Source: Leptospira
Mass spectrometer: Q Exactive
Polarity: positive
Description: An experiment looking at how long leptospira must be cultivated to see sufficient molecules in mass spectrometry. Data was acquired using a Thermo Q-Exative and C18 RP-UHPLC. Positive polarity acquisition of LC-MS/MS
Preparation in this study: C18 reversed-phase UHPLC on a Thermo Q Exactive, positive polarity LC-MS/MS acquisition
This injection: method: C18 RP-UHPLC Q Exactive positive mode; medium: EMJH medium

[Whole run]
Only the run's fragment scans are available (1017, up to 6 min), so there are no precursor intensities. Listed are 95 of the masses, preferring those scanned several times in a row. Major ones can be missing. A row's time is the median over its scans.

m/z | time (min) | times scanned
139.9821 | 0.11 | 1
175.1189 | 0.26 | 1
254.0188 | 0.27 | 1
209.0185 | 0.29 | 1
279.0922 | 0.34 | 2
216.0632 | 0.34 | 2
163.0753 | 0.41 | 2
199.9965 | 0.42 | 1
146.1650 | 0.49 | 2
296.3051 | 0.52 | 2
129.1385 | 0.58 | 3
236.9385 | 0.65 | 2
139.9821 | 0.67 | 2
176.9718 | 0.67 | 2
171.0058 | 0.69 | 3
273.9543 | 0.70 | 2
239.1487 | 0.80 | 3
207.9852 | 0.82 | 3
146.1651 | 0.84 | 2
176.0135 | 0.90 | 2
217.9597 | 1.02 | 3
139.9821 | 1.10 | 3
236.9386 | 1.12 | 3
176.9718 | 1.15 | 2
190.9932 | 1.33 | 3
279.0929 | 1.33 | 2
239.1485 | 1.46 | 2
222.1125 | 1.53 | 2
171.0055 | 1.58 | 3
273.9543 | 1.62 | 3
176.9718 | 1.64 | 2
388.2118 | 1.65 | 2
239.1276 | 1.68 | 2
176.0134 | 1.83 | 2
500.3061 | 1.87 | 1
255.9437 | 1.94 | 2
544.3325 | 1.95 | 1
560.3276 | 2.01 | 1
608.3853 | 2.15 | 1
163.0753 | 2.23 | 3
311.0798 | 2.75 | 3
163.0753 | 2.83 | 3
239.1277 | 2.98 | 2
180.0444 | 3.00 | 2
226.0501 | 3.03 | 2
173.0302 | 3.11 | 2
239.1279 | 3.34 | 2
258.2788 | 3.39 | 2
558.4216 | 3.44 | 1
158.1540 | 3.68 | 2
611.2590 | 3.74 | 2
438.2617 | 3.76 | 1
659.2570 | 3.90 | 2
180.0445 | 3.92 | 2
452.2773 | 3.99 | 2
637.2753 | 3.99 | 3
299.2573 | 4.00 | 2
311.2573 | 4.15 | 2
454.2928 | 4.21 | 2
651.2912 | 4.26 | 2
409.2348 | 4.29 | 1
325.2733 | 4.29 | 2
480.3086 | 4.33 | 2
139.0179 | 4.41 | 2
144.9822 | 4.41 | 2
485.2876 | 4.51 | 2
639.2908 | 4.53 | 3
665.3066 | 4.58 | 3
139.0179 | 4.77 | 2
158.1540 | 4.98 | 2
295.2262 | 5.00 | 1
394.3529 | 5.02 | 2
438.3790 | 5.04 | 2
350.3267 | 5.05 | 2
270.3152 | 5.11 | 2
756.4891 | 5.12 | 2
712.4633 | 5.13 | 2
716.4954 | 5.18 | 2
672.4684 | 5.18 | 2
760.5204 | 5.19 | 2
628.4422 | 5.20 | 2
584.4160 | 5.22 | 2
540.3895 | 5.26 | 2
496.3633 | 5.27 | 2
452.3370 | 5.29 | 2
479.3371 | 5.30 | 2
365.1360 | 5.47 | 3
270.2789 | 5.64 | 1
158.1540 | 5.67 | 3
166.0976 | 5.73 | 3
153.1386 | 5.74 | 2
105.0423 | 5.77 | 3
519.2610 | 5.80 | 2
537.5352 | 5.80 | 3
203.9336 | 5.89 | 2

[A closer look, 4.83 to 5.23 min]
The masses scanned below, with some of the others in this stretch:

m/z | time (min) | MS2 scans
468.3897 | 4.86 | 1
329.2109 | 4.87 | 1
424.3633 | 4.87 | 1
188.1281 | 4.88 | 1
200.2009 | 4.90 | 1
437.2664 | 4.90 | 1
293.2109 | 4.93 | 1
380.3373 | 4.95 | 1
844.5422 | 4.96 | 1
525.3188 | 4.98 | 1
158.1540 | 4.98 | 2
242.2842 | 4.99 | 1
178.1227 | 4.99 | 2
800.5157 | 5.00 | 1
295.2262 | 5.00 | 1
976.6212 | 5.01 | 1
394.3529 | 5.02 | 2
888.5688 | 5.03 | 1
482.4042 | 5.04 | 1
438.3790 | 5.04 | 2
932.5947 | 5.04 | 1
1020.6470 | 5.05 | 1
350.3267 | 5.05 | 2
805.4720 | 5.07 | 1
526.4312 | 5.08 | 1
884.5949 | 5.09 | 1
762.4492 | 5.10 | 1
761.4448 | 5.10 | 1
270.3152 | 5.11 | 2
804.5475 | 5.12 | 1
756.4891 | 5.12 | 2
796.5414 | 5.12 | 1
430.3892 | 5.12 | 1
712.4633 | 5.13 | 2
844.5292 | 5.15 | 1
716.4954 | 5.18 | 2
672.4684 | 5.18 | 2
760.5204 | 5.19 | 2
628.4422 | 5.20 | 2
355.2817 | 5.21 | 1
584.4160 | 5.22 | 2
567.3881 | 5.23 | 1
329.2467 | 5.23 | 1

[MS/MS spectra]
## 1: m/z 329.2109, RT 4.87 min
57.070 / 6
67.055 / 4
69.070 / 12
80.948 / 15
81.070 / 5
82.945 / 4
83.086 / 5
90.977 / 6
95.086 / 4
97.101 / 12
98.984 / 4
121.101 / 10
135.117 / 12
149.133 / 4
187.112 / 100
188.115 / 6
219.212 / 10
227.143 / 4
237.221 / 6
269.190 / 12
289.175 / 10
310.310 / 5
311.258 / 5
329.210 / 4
C21H29O3+; most likely C21H28O3 as [M+H]+. No structure assigned.
Annotated peaks: 329.210: precursor | 269.190: C19H25O+ | 187.112: C13H15O+ | 135.117: C10H15+ | 121.101: C9H13+ | 97.101: C7H13+ | 95.086: C7H11+ | 83.086: C6H11+ | 81.070: C6H9+ | 69.070: C5H9+ | 67.055: C5H7+ | 57.070: C4H9+

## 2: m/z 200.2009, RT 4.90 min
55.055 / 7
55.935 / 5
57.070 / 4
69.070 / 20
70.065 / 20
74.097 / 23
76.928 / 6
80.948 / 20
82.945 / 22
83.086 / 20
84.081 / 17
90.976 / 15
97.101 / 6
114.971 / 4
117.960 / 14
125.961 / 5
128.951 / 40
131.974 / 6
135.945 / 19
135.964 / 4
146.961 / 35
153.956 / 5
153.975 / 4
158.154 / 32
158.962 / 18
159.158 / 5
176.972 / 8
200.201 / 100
Best ion formula, uncertain: C12H26NO+.

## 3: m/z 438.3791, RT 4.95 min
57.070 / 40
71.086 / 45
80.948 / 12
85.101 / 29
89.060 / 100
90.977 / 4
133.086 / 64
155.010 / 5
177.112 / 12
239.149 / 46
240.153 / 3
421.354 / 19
C23H52NO6+; most likely C23H48O6 as [M+NH4]+. No structure assigned. Class: Organooxygen compounds.
Annotated peaks: 421.354: C23H49O6+ | 239.149: C10H23O6+ | 85.101: C6H13+ | 71.086: C5H11+ | 57.070: C4H9+

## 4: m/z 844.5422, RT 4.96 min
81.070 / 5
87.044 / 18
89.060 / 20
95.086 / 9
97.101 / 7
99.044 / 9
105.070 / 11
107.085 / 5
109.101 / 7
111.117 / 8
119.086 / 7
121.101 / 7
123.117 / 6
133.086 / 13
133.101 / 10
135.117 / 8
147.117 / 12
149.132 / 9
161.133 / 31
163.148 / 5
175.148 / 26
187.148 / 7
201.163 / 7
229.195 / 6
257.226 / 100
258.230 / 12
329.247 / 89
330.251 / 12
Low-mass fragments fit 163.148 C12H19+, 161.133 C12H17+, 149.132 C11H17+, 147.117 C11H15+, 135.117 C10H15+, 133.101 C10H13+, 133.086 C6H13O3+, 123.117 C9H15+, 121.101 C9H13+, 119.086 C9H11+, 111.117 C8H15+, 109.101 C8H13+, 107.085 C8H11+, 105.070 C8H9+, 99.044 C5H7O2+, 97.101 C7H13+, 95.086 C7H11+, 89.060 C4H9O2+, 87.044 C4H7O2+, 81.070 C6H9+. Possible markers: 89.060 (polyethylene glycol unit).

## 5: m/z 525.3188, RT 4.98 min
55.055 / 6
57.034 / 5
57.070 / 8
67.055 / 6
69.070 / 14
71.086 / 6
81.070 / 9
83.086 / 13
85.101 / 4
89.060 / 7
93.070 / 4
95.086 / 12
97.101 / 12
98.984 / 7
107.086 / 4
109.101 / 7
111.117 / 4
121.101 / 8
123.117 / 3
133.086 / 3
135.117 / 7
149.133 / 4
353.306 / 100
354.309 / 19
A weak lead: LPG 19:1, C25H49O9P, [M+H]+.
Annotated peaks: 353.306: C22H41O3+ | 149.133: C11H17+ | 135.117: C10H15+ | 121.101: C9H13+ | 111.117: C8H15+ | 109.101: C8H13+ | 107.086: C8H11+ | 98.984: H4O4P+ | 97.101: C7H13+ | 95.086: C7H11+ | 89.060: C4H9O2+ | 85.101: C6H13+ | 83.086: C6H11+ | 81.070: C6H9+ | 71.086: C5H11+ | 69.070: C5H9+ | 67.055: C5H7+ | 57.070: C4H9+ | 57.034: C3H5O+ | 55.055: C4H7+

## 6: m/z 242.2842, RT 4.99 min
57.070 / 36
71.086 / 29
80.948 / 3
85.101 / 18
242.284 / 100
The ion is C16H36N+. Class: Organonitrogen compounds.
Annotated peaks: 242.284: precursor | 85.101: C6H13+ | 71.086: C5H11+ | 57.070: C4H9+

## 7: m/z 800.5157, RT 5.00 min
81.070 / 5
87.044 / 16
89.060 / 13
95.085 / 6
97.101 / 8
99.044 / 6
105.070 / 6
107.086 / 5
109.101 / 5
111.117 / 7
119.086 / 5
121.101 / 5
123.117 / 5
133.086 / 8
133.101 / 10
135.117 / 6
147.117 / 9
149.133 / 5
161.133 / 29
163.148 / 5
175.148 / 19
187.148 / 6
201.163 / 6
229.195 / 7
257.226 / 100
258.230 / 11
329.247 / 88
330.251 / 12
Low-mass fragments fit 163.148 C12H19+, 161.133 C12H17+, 147.117 C11H15+, 135.117 C10H15+, 133.101 C10H13+, 133.086 C6H13O3+, 123.117 C9H15+, 119.086 C9H11+, 111.117 C8H15+, 107.086 C8H11+, 105.070 C8H9+, 99.044 C5H7O2+, 97.101 C7H13+, 95.085 C7H11+, 89.060 C4H9O2+, 87.044 C4H7O2+.

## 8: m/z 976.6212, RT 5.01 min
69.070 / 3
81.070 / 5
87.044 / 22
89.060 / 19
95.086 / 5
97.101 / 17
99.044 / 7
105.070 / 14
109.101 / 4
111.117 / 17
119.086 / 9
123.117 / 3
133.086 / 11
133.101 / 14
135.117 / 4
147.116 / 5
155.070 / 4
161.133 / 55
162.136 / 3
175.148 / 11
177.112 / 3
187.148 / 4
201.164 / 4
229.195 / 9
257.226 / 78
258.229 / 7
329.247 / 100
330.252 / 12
Low-mass fragments fit 161.133 C12H17+, 147.116 C11H15+, 133.101 C10H13+, 133.086 C6H13O3+, 119.086 C9H11+, 111.117 C8H15+, 105.070 C8H9+, 99.044 C5H7O2+, 97.101 C7H13+, 89.060 C4H9O2+, 87.044 C4H7O2+. Possible markers: 89.060 (polyethylene glycol unit).

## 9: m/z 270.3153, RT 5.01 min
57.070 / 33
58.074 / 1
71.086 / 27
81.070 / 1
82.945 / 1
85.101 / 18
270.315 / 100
The ion is C18H40N+. Class: Organonitrogen compounds.
Annotated peaks: 270.315: precursor | 85.101: C6H13+ | 71.086: C5H11+ | 57.070: C4H9+

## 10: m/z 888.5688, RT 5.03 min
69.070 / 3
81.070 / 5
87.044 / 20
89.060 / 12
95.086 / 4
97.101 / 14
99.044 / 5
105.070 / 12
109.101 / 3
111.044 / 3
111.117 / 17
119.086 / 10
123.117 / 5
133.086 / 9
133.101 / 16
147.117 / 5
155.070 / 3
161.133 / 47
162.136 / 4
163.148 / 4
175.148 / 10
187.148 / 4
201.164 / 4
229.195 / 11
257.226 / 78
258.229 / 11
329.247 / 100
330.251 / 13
Low-mass fragments fit 161.133 C12H17+, 133.101 C10H13+, 133.086 C6H13O3+, 123.117 C9H15+, 119.086 C9H11+, 111.117 C8H15+, 105.070 C8H9+, 99.044 C5H7O2+, 97.101 C7H13+, 89.060 C4H9O2+, 87.044 C4H7O2+, 81.070 C6H9+.

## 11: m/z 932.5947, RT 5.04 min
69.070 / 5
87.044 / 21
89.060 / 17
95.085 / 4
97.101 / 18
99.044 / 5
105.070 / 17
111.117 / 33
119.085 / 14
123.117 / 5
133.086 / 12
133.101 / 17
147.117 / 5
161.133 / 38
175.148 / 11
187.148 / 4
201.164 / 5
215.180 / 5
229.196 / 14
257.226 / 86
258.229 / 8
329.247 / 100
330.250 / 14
Low-mass fragments fit 161.133 C12H17+, 133.101 C10H13+, 133.086 C6H13O3+, 123.117 C9H15+, 119.085 C9H11+, 111.117 C8H15+, 105.070 C8H9+, 99.044 C5H7O2+, 97.101 C7H13+, 89.060 C4H9O2+, 87.044 C4H7O2+. Possible markers: 89.060 (polyethylene glycol unit).

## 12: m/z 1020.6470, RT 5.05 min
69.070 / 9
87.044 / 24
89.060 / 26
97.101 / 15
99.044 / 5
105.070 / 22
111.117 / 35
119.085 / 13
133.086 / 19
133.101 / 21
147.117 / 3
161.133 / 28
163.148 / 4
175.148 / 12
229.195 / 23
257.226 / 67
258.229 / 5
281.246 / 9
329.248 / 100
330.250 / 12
Low-mass fragments fit 161.133 C12H17+, 133.101 C10H13+, 133.086 C6H13O3+, 119.085 C9H11+, 111.117 C8H15+, 105.070 C8H9+, 97.101 C7H13+, 89.060 C4H9O2+, 87.044 C4H7O2+, 69.070 C5H9+. Possible markers: 133.086 (polyethylene glycol unit), 89.060 (polyethylene glycol unit).

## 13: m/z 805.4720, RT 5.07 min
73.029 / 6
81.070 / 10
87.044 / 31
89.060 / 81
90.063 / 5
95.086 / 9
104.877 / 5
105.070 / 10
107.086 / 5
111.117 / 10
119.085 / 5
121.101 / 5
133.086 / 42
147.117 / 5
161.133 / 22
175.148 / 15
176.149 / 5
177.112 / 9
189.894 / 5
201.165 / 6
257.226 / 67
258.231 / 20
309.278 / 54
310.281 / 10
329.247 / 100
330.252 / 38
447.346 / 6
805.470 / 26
Low-mass fragments fit 161.133 C12H17+, 133.086 C6H13O3+, 121.101 C9H13+, 111.117 C8H15+, 107.086 C8H11+, 105.070 C8H9+, 95.086 C7H11+, 89.060 C4H9O2+, 87.044 C4H7O2+, 81.070 C6H9+, 73.029 C3H5O2+. Possible markers: 133.086 (polyethylene glycol unit), 89.060 (polyethylene glycol unit).

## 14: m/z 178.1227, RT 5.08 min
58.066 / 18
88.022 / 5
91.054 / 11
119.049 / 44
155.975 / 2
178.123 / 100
The ion is C11H16NO+.
Annotated peaks: 178.123: precursor | 119.049: C8H7O+ | 91.054: C7H7+ | 58.066: C3H8N+
Chance of each structure for C11H16NO [M]+: (3-formylphenyl)methyl-trimethylazanium, C[N+](C)(C)Cc1cccc(C=O)c1: 0.34 | (2-formylphenyl)methyl-trimethylazanium, C[N+](C)(C)Cc1ccccc1C=O: 0.27 | trimethyl(phenacyl)azanium, C[N+](C)(C)CC(=O)c1ccccc1: 0.16 | (4-formylphenyl)methyl-trimethylazanium, C[N+](C)(C)Cc1ccc(C=O)cc1: 0.04 | none of these: 0.19

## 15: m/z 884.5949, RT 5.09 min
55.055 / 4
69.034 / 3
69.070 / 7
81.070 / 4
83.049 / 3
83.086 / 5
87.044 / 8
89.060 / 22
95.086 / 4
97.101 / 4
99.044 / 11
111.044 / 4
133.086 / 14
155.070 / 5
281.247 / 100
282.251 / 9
Low-mass fragments fit 155.070 C8H11O3+, 133.086 C6H13O3+, 99.044 C5H7O2+, 89.060 C4H9O2+, 87.044 C4H7O2+, 83.086 C6H11+, 69.070 C5H9+. Possible markers: 89.060 (polyethylene glycol unit).

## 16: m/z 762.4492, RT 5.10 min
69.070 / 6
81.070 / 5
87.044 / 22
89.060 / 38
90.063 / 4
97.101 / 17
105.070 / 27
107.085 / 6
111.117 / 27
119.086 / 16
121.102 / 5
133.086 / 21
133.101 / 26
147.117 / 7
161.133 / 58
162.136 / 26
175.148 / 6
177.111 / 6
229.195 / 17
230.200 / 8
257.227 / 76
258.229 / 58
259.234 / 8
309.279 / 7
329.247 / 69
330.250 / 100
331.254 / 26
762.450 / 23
Low-mass fragments fit 161.133 C12H17+, 147.117 C11H15+, 133.101 C10H13+, 133.086 C6H13O3+, 121.102 C9H13+, 119.086 C9H11+, 111.117 C8H15+, 107.085 C8H11+, 105.070 C8H9+, 97.101 C7H13+, 89.060 C4H9O2+, 87.044 C4H7O2+, 81.070 C6H9+, 69.070 C5H9+. Possible markers: 133.086 (polyethylene glycol unit), 89.060 (polyethylene glycol unit).

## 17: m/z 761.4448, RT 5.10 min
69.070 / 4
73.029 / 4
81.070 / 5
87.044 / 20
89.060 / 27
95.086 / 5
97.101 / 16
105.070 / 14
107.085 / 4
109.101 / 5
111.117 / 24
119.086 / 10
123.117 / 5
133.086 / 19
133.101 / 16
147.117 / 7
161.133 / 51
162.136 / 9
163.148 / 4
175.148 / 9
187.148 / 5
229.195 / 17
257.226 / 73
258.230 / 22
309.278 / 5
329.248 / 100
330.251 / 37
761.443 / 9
Low-mass fragments fit 161.133 C12H17+, 147.117 C11H15+, 133.101 C10H13+, 133.086 C6H13O3+, 123.117 C9H15+, 119.086 C9H11+, 111.117 C8H15+, 105.070 C8H9+, 97.101 C7H13+, 95.086 C7H11+, 89.060 C4H9O2+, 87.044 C4H7O2+. Possible markers: 133.086 (polyethylene glycol unit), 89.060 (polyethylene glycol unit).

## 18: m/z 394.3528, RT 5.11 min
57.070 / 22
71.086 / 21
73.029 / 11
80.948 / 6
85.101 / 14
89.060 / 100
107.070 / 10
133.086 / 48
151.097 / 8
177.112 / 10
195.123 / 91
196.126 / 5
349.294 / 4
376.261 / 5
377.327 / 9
C21H48NO5+; most likely C21H44O5 as [M+NH4]+. No structure assigned. Class: Organooxygen compounds.
Annotated peaks: 377.327: C21H45O5+ | 195.123: C8H19O5+ | 151.097: C6H15O4+ | 107.070: C4H11O3+ | 85.101: C6H13+ | 73.029: C3H5O2+ | 71.086: C5H11+ | 57.070: C4H9+

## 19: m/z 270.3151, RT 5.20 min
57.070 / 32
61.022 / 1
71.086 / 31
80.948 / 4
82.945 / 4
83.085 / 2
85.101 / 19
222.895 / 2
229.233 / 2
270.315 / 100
The ion is C18H40N+. Class: Organonitrogen compounds.
Annotated peaks: 270.315: precursor | 85.101: C6H13+ | 83.085: C6H11+ | 71.086: C5H11+ | 57.070: C4H9+

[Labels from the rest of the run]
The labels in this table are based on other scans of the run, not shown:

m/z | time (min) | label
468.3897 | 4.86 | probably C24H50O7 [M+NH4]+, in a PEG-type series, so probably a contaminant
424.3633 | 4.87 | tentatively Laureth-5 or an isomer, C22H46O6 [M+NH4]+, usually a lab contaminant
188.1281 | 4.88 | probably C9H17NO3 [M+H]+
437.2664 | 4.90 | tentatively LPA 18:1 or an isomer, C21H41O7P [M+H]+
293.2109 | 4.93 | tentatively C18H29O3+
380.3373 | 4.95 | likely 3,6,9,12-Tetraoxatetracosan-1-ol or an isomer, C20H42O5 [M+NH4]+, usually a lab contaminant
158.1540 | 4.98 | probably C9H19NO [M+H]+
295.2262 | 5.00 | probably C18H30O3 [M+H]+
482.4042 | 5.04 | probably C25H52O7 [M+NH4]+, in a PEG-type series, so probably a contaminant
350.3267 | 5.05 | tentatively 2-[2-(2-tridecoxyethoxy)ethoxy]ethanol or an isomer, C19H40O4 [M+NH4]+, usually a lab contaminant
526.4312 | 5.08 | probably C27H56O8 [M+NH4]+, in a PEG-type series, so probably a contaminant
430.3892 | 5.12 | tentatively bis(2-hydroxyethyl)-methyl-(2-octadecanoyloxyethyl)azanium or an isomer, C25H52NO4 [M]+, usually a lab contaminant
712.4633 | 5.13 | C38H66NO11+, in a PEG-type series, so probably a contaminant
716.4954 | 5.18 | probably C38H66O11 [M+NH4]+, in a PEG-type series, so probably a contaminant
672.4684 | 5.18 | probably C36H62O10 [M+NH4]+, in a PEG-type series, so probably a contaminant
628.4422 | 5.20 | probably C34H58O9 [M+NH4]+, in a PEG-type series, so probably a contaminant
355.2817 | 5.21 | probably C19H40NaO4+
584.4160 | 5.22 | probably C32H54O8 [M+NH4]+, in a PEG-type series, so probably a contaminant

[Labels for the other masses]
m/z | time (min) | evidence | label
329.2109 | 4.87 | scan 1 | probably C21H28O3 [M+H]+
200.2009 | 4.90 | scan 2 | tentatively C12H26NO+
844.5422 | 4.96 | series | likely an ethoxylated polymer, one of a series with steps of C2H4O
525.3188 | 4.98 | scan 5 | tentatively LPG 19:1, C25H49O9P [M+H]+
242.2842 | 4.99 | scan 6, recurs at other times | C16H36N+ (perhaps background, or a peak's tail)
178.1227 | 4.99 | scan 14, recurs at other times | C11H16NO+ (perhaps background, or a peak's tail)
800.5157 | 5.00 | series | likely an ethoxylated polymer, one of a series with steps of C2H4O
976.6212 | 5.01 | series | likely an ethoxylated polymer, one of a series with steps of C2H4O
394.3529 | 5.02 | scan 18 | probably C21H44O5 [M+NH4]+, in a PEG-type series, so probably a contaminant
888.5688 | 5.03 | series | likely an ethoxylated polymer, one of a series with steps of C2H4O
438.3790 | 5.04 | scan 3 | probably C23H48O6 [M+NH4]+, in a PEG-type series, so probably a contaminant
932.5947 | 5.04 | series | likely an ethoxylated polymer, one of a series with steps of C2H4O
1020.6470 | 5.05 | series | likely an ethoxylated polymer, one of a series with steps of C2H4O
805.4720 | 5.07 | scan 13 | unknown
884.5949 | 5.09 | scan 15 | unknown
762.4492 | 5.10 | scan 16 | unknown
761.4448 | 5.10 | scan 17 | unknown
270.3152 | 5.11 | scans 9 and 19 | C18H40N+
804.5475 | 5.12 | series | likely an ethoxylated polymer, one of a series with steps of C2H4O
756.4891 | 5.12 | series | likely an ethoxylated polymer, one of a series with steps of C2H4O
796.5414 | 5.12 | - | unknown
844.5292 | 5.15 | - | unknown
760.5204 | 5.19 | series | likely an ethoxylated polymer, one of a series with steps of C2H4O
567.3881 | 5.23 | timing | probably [M+H]+ of the molecule that gives 584.4160 (C32H54O8), in a PEG-type series, so probably a contaminant
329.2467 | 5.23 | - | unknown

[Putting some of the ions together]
- At 5.22 min, 2 masses probably come from one molecule, C32H54O8, in a PEG-type series, so probably a contaminant: 584.4160 [M+NH4]+ and 567.3881 [M+H]+.